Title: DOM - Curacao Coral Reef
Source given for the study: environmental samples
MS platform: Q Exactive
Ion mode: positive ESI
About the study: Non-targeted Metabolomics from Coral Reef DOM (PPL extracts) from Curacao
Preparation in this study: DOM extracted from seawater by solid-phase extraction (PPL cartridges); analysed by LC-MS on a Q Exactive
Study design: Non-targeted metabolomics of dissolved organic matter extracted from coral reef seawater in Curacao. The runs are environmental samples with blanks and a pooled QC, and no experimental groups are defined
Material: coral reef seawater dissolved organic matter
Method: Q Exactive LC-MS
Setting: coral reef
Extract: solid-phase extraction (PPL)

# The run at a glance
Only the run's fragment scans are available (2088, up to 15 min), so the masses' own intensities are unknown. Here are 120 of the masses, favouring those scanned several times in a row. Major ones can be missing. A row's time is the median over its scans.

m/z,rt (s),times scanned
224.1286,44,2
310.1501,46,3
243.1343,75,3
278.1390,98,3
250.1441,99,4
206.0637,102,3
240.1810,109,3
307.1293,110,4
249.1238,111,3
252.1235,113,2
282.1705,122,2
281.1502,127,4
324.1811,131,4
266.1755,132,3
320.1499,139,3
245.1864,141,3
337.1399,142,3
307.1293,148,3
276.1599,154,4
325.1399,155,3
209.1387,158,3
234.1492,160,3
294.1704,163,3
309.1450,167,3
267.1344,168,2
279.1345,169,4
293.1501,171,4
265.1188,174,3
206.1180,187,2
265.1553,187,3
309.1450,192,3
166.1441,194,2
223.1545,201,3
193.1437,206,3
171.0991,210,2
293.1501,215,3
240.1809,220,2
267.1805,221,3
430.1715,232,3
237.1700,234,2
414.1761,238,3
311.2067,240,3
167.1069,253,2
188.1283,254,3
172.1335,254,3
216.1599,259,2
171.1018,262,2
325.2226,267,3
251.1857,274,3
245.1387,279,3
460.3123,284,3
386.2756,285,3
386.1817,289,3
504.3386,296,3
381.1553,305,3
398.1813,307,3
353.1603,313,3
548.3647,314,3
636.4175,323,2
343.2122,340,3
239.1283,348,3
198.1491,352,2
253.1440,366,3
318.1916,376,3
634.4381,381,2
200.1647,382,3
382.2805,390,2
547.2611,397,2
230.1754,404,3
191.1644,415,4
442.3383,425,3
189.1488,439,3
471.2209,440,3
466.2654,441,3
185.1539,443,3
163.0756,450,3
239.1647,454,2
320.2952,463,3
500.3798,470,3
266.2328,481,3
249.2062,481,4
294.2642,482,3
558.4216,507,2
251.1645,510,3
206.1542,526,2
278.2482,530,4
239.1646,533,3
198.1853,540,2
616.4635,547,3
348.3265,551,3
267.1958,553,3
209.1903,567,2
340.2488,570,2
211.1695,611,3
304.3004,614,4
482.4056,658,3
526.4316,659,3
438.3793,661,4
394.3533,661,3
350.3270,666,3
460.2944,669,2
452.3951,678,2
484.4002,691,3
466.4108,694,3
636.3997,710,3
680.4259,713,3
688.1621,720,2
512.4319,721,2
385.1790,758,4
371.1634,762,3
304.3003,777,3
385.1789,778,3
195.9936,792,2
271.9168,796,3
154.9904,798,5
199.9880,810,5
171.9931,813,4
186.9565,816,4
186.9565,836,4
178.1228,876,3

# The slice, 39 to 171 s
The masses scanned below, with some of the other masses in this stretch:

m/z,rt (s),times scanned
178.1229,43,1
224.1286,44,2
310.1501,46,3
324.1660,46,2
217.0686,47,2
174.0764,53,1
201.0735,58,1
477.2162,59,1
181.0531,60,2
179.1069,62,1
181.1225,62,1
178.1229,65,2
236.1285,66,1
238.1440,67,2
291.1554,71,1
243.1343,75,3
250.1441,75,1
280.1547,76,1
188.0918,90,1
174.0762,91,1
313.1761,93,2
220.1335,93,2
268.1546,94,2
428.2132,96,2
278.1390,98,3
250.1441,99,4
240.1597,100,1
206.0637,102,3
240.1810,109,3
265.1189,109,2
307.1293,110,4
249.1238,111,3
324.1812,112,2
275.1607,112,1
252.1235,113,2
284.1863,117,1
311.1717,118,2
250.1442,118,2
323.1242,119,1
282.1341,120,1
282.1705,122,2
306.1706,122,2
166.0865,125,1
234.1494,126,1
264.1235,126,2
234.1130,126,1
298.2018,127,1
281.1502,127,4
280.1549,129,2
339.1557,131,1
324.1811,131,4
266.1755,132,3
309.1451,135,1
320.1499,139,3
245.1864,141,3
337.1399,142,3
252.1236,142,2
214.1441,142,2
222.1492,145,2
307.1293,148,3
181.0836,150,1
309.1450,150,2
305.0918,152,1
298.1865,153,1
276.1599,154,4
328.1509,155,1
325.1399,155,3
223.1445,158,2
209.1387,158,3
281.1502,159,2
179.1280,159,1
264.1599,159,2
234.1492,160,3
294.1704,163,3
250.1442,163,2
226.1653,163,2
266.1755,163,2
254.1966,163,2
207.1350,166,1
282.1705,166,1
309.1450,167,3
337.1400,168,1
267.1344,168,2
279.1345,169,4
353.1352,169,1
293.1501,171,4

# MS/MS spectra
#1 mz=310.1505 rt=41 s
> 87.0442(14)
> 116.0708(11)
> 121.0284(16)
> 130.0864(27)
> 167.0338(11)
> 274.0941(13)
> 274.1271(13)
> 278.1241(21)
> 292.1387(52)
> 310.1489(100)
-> The ion is C12H24NO8+.
Peaks: 87.0442 = C4H7O2+; 116.0708 = C5H10NO2+; 121.0284 = C7H5O2+; 130.0864 = C6H12NO2+; 167.0338 = C8H7O4+; 278.1241 = C11H20NO7+ loss of CH4O; 292.1387 = C12H22NO7+ loss of H2O; 310.1489 = C12H24NO8+ (precursor)

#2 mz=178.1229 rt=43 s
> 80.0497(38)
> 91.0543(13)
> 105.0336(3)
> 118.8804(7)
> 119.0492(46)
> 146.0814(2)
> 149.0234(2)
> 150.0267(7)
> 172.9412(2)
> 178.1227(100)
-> Ion C11H16NO+, likely [M+H]+ of C11H15NO; structure open.
Peaks: 80.0497 = C5H6N+ loss of C6H10O; 91.0543 = C7H7+ loss of C4H9NO; 105.0336 = C7H5O+ loss of C4H11N; 119.0492 = C8H7O+ loss of C3H9N; 178.1227 = C11H16NO+ (precursor)

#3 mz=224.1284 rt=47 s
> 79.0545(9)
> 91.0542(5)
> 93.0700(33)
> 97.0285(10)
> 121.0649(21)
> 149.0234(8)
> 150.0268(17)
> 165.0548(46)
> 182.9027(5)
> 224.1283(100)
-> The ion is C12H18NO3+.
Peaks: 79.0545 = C6H7+; 91.0542 = C7H7+; 93.0700 = C7H9+; 97.0285 = C5H5O2+; 121.0649 = C8H9O+; 165.0548 = C9H9O3+ loss of C3H9N; 224.1283 = C12H18NO3+ (precursor)

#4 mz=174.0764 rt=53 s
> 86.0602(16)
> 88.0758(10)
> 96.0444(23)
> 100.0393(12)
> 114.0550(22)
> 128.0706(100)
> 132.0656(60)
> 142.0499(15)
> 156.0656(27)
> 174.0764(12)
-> Ion C7H12NO4+, likely [M+H]+ of C7H11NO4; structure open. Likely class: Carboxylic acids and derivatives.
Peaks: 86.0602 = C4H8NO+ loss of C3H4O3; 88.0758 = C4H10NO+ loss of C3H2O3; 96.0444 = C5H6NO+ loss of C2H6O3; 100.0393 = C4H6NO2+ loss of C3H6O2; 114.0550 = C5H8NO2+ loss of C2H4O2; 128.0706 = C6H10NO2+ loss of CH2O2; 132.0656 = C5H10NO3+ loss of C2H2O; 142.0499 = C6H8NO3+ loss of CH4O; 156.0656 = C7H10NO3+ loss of H2O; 174.0764 = C7H12NO4+ (precursor)

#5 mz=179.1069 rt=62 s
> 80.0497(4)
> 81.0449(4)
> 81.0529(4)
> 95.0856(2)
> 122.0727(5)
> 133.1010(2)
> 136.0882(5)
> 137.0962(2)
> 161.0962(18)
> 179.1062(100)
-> The ion is C11H15O2+.
Peaks: 95.0856 = C7H11+ loss of C4H4O2; 122.0727 = C8H10O+•; 133.1010 = C10H13+ loss of CH2O2; 136.0882 = C9H12O+•; 137.0962 = C9H13O+ loss of C2H2O; 161.0962 = C11H13O+ loss of H2O; 179.1062 = C11H15O2+ (precursor)

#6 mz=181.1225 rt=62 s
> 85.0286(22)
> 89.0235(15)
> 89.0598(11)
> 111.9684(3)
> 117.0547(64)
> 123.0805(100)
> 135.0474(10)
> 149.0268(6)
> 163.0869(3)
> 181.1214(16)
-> The ion is C11H17O2+.
Peaks: 85.0286 = C4H5O2+ loss of C7H12; 123.0805 = C8H11O+ loss of C3H6O; 181.1214 = C11H17O2+ (precursor)

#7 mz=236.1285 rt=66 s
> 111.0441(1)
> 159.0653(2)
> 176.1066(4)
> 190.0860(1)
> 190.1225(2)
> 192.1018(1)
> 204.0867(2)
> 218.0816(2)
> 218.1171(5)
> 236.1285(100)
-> The ion is C13H18NO3+.
Peaks: 111.0441 = C6H7O2+; 176.1066 = C11H14NO+ loss of C2H4O2; 190.0860 = C11H12NO2+ loss of C2H6O; 190.1225 = C12H16NO+ loss of CH2O2; 192.1018 = C11H14NO2+ loss of C2H4O; 218.1171 = C13H16NO2+ loss of H2O; 236.1285 = C13H18NO3+ (precursor)

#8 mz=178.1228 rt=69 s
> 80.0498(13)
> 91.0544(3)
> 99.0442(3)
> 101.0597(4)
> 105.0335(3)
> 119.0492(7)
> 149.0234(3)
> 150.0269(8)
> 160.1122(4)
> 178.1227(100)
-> The ion is C11H16NO+.
Peaks: 80.0498 = C5H6N+ loss of C6H10O; 91.0544 = C7H7+ loss of C4H9NO; 105.0335 = C7H5O+ loss of C4H11N; 119.0492 = C8H7O+ loss of C3H9N; 160.1122 = C11H14N+ loss of H2O; 178.1227 = C11H16NO+ (precursor)

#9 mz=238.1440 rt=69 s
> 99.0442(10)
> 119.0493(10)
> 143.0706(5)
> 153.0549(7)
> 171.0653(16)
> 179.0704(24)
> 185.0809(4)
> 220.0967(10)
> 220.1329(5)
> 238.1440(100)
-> The ion is C13H20NO3+.
Peaks: 99.0442 = C5H7O2+; 119.0493 = C8H7O+; 143.0706 = C7H11O3+ loss of C6H9N; 153.0549 = C8H9O3+ loss of C5H11N; 179.0704 = C10H11O3+ loss of C3H9N; 220.1329 = C13H18NO2+ loss of H2O; 238.1440 = C13H20NO3+ (precursor)

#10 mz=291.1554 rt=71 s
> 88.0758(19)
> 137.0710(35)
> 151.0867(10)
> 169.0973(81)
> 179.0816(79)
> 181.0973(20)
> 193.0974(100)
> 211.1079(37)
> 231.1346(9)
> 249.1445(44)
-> Ion C12H23N2O6+, likely [M+H]+ of C12H22N2O6; structure open.
Peaks: 88.0758 = C4H10NO+; 137.0710 = C7H9N2O+; 151.0867 = C8H11N2O+; 169.0973 = C8H13N2O2+; 179.0816 = C9H11N2O2+; 181.0973 = C9H13N2O2+; 193.0974 = C10H13N2O2+; 211.1079 = C10H15N2O3+; 231.1346 = C10H19N2O4+ loss of C2H4O2; 249.1445 = C10H21N2O5+ loss of C2H2O

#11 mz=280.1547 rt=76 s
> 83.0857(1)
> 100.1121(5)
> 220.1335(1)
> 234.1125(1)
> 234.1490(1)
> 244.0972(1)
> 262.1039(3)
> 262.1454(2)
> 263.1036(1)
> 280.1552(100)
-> The ion is C15H22NO4+.
Peaks: 83.0857 = C6H11+; 100.1121 = C6H14N+; 220.1335 = C13H18NO2+ loss of C2H4O2; 234.1125 = C13H16NO3+ loss of C2H6O; 234.1490 = C14H20NO2+ loss of CH2O2; 280.1552 = C15H22NO4+ (precursor)

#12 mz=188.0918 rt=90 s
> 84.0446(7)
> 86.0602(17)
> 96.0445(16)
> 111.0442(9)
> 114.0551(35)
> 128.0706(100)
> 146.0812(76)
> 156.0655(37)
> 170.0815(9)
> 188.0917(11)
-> The ion is C8H14NO4+. Likely class: Organooxygen compounds.
Peaks: 84.0446 = C4H6NO+; 86.0602 = C4H8NO+; 96.0445 = C5H6NO+ loss of C3H8O3; 111.0442 = C6H7O2+ loss of C2H7NO2; 114.0551 = C5H8NO2+ loss of C3H6O2; 128.0706 = C6H10NO2+ loss of C2H4O2; 146.0812 = C6H12NO3+ loss of C2H2O; 156.0655 = C7H10NO3+ loss of CH4O; 170.0815 = C8H12NO3+ loss of H2O; 188.0917 = C8H14NO4+ (precursor)

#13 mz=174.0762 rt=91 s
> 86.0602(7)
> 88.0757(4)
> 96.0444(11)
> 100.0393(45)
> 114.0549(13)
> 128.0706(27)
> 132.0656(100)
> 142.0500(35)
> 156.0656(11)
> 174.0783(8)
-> Ion C7H12NO4+, likely [M+H]+ of C7H11NO4; structure open.
Peaks: 86.0602 = C4H8NO+ loss of C3H4O3; 88.0757 = C4H10NO+ loss of C3H2O3; 96.0444 = C5H6NO+ loss of C2H6O3; 100.0393 = C4H6NO2+ loss of C3H6O2; 114.0549 = C5H8NO2+ loss of C2H4O2; 128.0706 = C6H10NO2+ loss of CH2O2; 132.0656 = C5H10NO3+ loss of C2H2O; 142.0500 = C6H8NO3+ loss of CH4O; 156.0656 = C7H10NO3+ loss of H2O; 174.0783 = C7H12NO4+ (precursor)

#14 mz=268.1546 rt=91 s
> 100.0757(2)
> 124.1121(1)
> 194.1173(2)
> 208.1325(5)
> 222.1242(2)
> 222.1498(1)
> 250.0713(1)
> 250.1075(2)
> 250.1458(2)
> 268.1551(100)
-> The ion is C14H22NO4+.
Peaks: 100.0757 = C5H10NO+; 124.1121 = C8H14N+; 194.1173 = C11H16NO2+ loss of C3H6O2; 208.1325 = C12H18NO2+ loss of C2H4O2; 222.1242 = C13H18O3+•; 222.1498 = C13H20NO2+ loss of CH2O2; 268.1551 = C14H22NO4+ (precursor)

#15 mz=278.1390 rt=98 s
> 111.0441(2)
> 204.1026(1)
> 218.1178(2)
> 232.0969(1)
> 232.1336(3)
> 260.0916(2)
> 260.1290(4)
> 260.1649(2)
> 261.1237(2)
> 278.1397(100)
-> The ion is C15H20NO4+.
Peaks: 111.0441 = C6H7O2+; 204.1026 = C12H14NO2+ loss of C3H6O2; 218.1178 = C13H16NO2+ loss of C2H4O2; 232.0969 = C13H14NO3+ loss of C2H6O; 232.1336 = C14H18NO2+ loss of CH2O2; 260.1290 = C15H18NO3+ loss of H2O; 278.1397 = C15H20NO4+ (precursor)

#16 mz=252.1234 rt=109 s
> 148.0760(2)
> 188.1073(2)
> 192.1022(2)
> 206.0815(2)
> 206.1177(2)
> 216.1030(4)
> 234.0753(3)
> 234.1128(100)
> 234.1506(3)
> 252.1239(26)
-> The ion is C13H18NO4+.
Peaks: 234.1128 = C13H16NO3+ loss of H2O; 252.1239 = C13H18NO4+ (precursor)

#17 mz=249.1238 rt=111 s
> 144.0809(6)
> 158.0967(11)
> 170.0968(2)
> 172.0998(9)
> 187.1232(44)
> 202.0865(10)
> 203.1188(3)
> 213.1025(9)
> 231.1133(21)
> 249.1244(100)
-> The ion is C13H17N2O3+.
Peaks: 144.0809 = C10H10N+; 158.0967 = C11H12N+ loss of C2H5NO3; 170.0968 = C12H12N+ loss of CH5NO3; 172.0998 = C11H12N2+•; 187.1232 = C12H15N2+ loss of CH2O3; 202.0865 = C12H12NO2+ loss of CH5NO; 203.1188 = C12H15N2O+ loss of CH2O2; 213.1025 = C13H13N2O+ loss of 2 H2O; 231.1133 = C13H15N2O2+ loss of H2O; 249.1244 = C13H17N2O3+ (precursor)

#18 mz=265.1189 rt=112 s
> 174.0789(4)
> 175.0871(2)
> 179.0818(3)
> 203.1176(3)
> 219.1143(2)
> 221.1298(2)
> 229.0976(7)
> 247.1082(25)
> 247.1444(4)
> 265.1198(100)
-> The ion is C13H17N2O4+.
Peaks: 174.0789 = C10H10N2O+•; 175.0871 = C10H11N2O+ loss of C3H6O3; 179.0818 = C9H11N2O2+ loss of C4H6O2; 203.1176 = C12H15N2O+ loss of CH2O3; 229.0976 = C13H13N2O2+ loss of 2 H2O; 247.1082 = C13H15N2O3+ loss of H2O; 265.1198 = C13H17N2O4+ (precursor)

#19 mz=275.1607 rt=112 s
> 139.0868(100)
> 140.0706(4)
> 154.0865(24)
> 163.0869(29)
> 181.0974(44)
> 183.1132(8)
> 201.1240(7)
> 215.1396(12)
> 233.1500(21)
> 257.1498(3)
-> The ion is C12H23N2O5+.
Peaks: 139.0868 = C7H11N2O+; 140.0706 = C7H10NO2+; 154.0865 = C8H12NO2+; 163.0869 = C9H11N2O+; 181.0974 = C9H13N2O2+; 183.1132 = C9H15N2O2+ loss of C3H8O3; 201.1240 = C9H17N2O3+ loss of C3H6O2; 215.1396 = C10H19N2O3+ loss of C2H4O2; 233.1500 = C10H21N2O4+ loss of C2H2O

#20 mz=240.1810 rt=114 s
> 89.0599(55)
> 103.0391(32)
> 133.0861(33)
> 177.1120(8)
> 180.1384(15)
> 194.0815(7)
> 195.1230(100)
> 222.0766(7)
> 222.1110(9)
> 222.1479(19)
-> Ion C10H26NO5+, likely [M+NH4]+ of C10H22O5; structure open. Likely class: Organooxygen compounds.
Peaks: 89.0599 = C4H9O2+; 103.0391 = C4H7O3+; 177.1120 = C8H17O4+; 195.1230 = C8H19O5+ loss of C2H7N
Ranked candidates for C10H22O5 [M+NH4]+: 3,6,9,12-Tetraoxatetradecan-1-ol, CCOCCOCCOCCOCCO (0.43); something else (0.57)

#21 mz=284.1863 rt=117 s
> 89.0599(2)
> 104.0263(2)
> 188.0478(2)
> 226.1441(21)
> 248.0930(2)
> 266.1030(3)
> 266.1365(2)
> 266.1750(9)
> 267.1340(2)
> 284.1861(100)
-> The ion is C15H26NO4+.
Peaks: 226.1441 = C12H20NO3+ loss of C3H6O; 266.1750 = C15H24NO3+ loss of H2O; 284.1861 = C15H26NO4+ (precursor)

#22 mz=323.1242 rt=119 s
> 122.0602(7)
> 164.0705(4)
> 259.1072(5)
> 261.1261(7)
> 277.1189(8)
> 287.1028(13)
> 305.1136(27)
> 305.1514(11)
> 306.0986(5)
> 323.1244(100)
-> The ion is C15H19N2O6+.
Peaks: 122.0602 = C7H8NO+; 164.0705 = C9H10NO2+; 259.1072 = C14H15N2O3+ loss of CH2O2 + H2O; 277.1189 = C14H17N2O4+ loss of CH2O2; 287.1028 = C15H15N2O4+ loss of 2 H2O; 305.1136 = C15H17N2O5+ loss of H2O; 323.1244 = C15H19N2O6+ (precursor)

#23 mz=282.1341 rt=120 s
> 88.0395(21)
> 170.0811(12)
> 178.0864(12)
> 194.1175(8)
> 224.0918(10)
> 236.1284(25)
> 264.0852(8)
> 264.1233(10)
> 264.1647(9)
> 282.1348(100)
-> Ion C14H20NO5+, likely [M+H]+ of C14H19NO5; structure open.
Peaks: 88.0395 = C3H6NO2+; 170.0811 = C8H12NO3+; 178.0864 = C10H12NO2+; 194.1175 = C11H16NO2+ loss of C3H4O3; 224.0918 = C11H14NO4+ loss of C3H6O; 236.1284 = C13H18NO3+ loss of CH2O2; 264.1233 = C14H18NO4+ loss of H2O; 282.1348 = C14H20NO5+ (precursor)

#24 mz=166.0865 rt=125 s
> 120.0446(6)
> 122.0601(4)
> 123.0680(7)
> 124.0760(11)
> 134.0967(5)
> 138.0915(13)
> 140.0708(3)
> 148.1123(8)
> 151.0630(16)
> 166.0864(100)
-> The ion is C9H12NO2+.
Peaks: 120.0446 = C7H6NO+ loss of C2H6O; 122.0601 = C7H8NO+ loss of C2H4O; 123.0680 = C7H9NO+•; 124.0760 = C7H10NO+ loss of C2H2O; 138.0915 = C8H12NO+ loss of CO; 140.0708 = C7H10NO2+ loss of C2H2; 151.0630 = C8H9NO2+•; 166.0864 = C9H12NO2+ (precursor)

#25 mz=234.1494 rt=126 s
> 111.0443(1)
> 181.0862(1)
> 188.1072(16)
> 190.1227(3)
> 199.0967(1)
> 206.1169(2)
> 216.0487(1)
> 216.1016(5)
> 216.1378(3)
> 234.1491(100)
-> The ion is C14H20NO2+.
Peaks: 111.0443 = C6H7O2+; 188.1072 = C12H14NO+ loss of C2H6O; 190.1227 = C12H16NO+ loss of C2H4O; 206.1169 = C12H16NO2+ loss of C2H4; 216.1378 = C14H18NO+ loss of H2O; 234.1491 = C14H20NO2+ (precursor)

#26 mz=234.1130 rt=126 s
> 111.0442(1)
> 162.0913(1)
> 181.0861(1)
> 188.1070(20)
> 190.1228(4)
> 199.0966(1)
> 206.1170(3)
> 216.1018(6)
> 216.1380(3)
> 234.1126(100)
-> The ion is C13H16NO3+.
Peaks: 111.0442 = C6H7O2+; 162.0913 = C10H12NO+ loss of C3H4O2; 181.0861 = C10H13O3+ loss of C3H3N; 188.1070 = C12H14NO+ loss of CH2O2; 190.1228 = C12H16NO+ loss of CO2; 206.1170 = C12H16NO2+ loss of CO; 216.1018 = C13H14NO2+ loss of H2O; 234.1126 = C13H16NO3+ (precursor)

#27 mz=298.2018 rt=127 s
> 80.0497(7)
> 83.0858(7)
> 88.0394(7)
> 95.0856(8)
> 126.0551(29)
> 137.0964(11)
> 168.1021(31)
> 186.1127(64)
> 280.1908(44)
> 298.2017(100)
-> The ion is C16H28NO4+.
Peaks: 80.0497 = C5H6N+; 83.0858 = C6H11+; 88.0394 = C3H6NO2+; 95.0856 = C7H11+; 126.0551 = C6H8NO2+; 137.0964 = C9H13O+; 168.1021 = C9H14NO2+; 186.1127 = C9H16NO3+; 280.1908 = C16H26NO3+ loss of H2O; 298.2017 = C16H28NO4+ (precursor)

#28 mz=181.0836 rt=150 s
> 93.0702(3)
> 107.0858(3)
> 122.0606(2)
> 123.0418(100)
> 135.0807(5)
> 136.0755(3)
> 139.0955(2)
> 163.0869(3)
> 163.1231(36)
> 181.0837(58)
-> Ion formula probably C8H14NaO3+.
Peaks: 123.0418 = C5H8NaO2+ loss of C3H6O; 181.0837 = C8H14NaO3+ (precursor)
Ranked candidates for C8H14O3 [M+Na]+: 1-hydroxypropyl 2-methylbut-2-enoate, CC=C(C)C(=O)OC(O)CC (0.23); 1-hydroxypropyl 3-methylbut-2-enoate, CCC(O)OC(=O)C=C(C)C (0.07); 4-hydroxy-4-methylheptane-2,6-dione, CC(=O)CC(C)(O)CC(C)=O (0.04); something else (0.66)

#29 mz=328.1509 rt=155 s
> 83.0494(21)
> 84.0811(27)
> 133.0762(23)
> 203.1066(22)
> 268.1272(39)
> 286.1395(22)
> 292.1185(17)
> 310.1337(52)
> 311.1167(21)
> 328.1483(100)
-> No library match. No formula scored well. Precursor loses C2H2O to 286.1395. By mass alone: 133.0762 C8H9N2+, 84.0811 C5H10N+, 83.0494 C5H7O+. Possible markers: 84.0811 (lysine or pipecolate immonium).

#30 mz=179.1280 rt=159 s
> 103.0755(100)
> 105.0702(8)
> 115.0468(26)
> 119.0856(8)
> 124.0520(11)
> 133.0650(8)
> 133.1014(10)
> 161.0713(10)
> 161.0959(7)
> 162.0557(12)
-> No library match. Tentative formulas, best first: C8H19O4+, score 0.59. The first would be C8H18O4 as [M+H]+. By mass alone: 103.0755 C5H11O2+.

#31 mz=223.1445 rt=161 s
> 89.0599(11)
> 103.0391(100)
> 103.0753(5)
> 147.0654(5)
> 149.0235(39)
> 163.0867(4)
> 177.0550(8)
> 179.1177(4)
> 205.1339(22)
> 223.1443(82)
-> Ion formula probably C12H19N2O2+. Much of the strong signal is not assigned to this ion.

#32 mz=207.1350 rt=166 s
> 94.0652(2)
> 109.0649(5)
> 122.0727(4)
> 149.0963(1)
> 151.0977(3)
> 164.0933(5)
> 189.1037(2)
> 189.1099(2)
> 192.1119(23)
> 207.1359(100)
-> Ion formula probably C9H15N6+.
Peaks: 94.0652 = C6H8N+; 151.0977 = C7H11N4+ loss of C2H4N2; 164.0933 = C7H10N5+ loss of C2H5N; 192.1119 = C8H12N6+•; 207.1359 = C9H15N6+ (precursor)

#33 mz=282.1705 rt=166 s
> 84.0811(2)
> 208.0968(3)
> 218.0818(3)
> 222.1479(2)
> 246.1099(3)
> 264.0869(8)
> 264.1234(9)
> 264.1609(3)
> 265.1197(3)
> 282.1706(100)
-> Ion C15H24NO4+, likely [M+H]+ of C15H23NO4; structure open.

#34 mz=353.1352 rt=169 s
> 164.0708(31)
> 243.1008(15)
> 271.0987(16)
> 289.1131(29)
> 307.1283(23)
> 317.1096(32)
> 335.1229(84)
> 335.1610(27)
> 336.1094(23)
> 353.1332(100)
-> Ion formula probably C16H21N2O7+.

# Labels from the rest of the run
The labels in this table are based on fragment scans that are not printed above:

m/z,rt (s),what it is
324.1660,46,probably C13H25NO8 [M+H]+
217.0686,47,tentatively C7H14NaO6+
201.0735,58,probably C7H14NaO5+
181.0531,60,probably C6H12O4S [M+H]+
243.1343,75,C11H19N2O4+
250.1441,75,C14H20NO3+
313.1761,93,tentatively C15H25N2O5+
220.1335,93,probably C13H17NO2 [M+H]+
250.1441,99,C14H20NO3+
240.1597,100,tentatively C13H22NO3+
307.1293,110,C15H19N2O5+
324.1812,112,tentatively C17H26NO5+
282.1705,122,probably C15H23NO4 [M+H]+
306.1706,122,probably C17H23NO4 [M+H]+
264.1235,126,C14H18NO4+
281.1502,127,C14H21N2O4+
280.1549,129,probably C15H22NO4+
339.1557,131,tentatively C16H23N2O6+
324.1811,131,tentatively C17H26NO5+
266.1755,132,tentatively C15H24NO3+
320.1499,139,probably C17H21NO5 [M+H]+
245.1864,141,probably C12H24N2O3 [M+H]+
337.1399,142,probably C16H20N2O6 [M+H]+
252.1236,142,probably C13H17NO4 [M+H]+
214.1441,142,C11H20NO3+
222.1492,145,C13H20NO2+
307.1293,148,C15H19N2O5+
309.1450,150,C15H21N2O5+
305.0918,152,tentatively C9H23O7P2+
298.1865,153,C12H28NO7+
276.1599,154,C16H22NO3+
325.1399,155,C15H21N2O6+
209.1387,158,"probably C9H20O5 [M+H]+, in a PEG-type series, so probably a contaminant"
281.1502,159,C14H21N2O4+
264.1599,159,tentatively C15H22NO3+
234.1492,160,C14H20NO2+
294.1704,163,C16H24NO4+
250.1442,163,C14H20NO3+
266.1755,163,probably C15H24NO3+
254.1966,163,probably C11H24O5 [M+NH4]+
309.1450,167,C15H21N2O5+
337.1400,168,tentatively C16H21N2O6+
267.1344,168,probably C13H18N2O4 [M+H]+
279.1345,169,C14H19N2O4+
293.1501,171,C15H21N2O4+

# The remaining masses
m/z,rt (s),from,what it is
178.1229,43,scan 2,probably C11H15NO [M+H]+
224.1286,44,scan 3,C12H18NO3+
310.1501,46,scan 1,C12H24NO8+
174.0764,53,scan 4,probably C7H11NO4 [M+H]+
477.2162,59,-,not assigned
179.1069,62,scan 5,C11H15O2+
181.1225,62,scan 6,C11H17O2+
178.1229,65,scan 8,C11H16NO+
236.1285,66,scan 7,C13H18NO3+
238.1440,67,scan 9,C13H20NO3+
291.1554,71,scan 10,probably C12H22N2O6 [M+H]+
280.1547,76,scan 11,C15H22NO4+
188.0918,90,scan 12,C8H14NO4+
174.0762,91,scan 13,probably C7H11NO4 [M+H]+
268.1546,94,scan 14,C14H22NO4+
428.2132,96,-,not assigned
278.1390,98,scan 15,C15H20NO4+
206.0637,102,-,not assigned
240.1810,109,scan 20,probably C10H22O5 [M+NH4]+
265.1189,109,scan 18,C13H17N2O4+
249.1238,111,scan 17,C13H17N2O3+
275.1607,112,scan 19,C12H23N2O5+
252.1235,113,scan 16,C13H18NO4+
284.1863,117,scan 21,C15H26NO4+
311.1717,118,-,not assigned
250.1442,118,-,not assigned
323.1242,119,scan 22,C15H19N2O6+
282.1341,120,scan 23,probably C14H19NO5 [M+H]+
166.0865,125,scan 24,C9H12NO2+
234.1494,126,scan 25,C14H20NO2+
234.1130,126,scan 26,C13H16NO3+
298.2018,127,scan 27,C16H28NO4+
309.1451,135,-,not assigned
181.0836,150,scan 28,tentatively C8H14NaO3+
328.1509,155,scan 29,not assigned
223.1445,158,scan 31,tentatively C12H19N2O2+ (the spectrum may be mixed)
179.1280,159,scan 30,not assigned
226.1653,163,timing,"probably [M+NH4]+ of the molecule that gives 209.1387 (C9H20O5), in a PEG-type series, so probably a contaminant"
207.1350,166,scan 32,tentatively C9H15N6+
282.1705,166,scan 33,probably C15H23NO4 [M+H]+
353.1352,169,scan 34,tentatively C16H21N2O7+

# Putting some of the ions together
- At 158 s, 2 masses probably come from one molecule, C9H20O5, in a PEG-type series, so probably a contaminant: 209.1387 [M+H]+ and 226.1653 [M+NH4]+.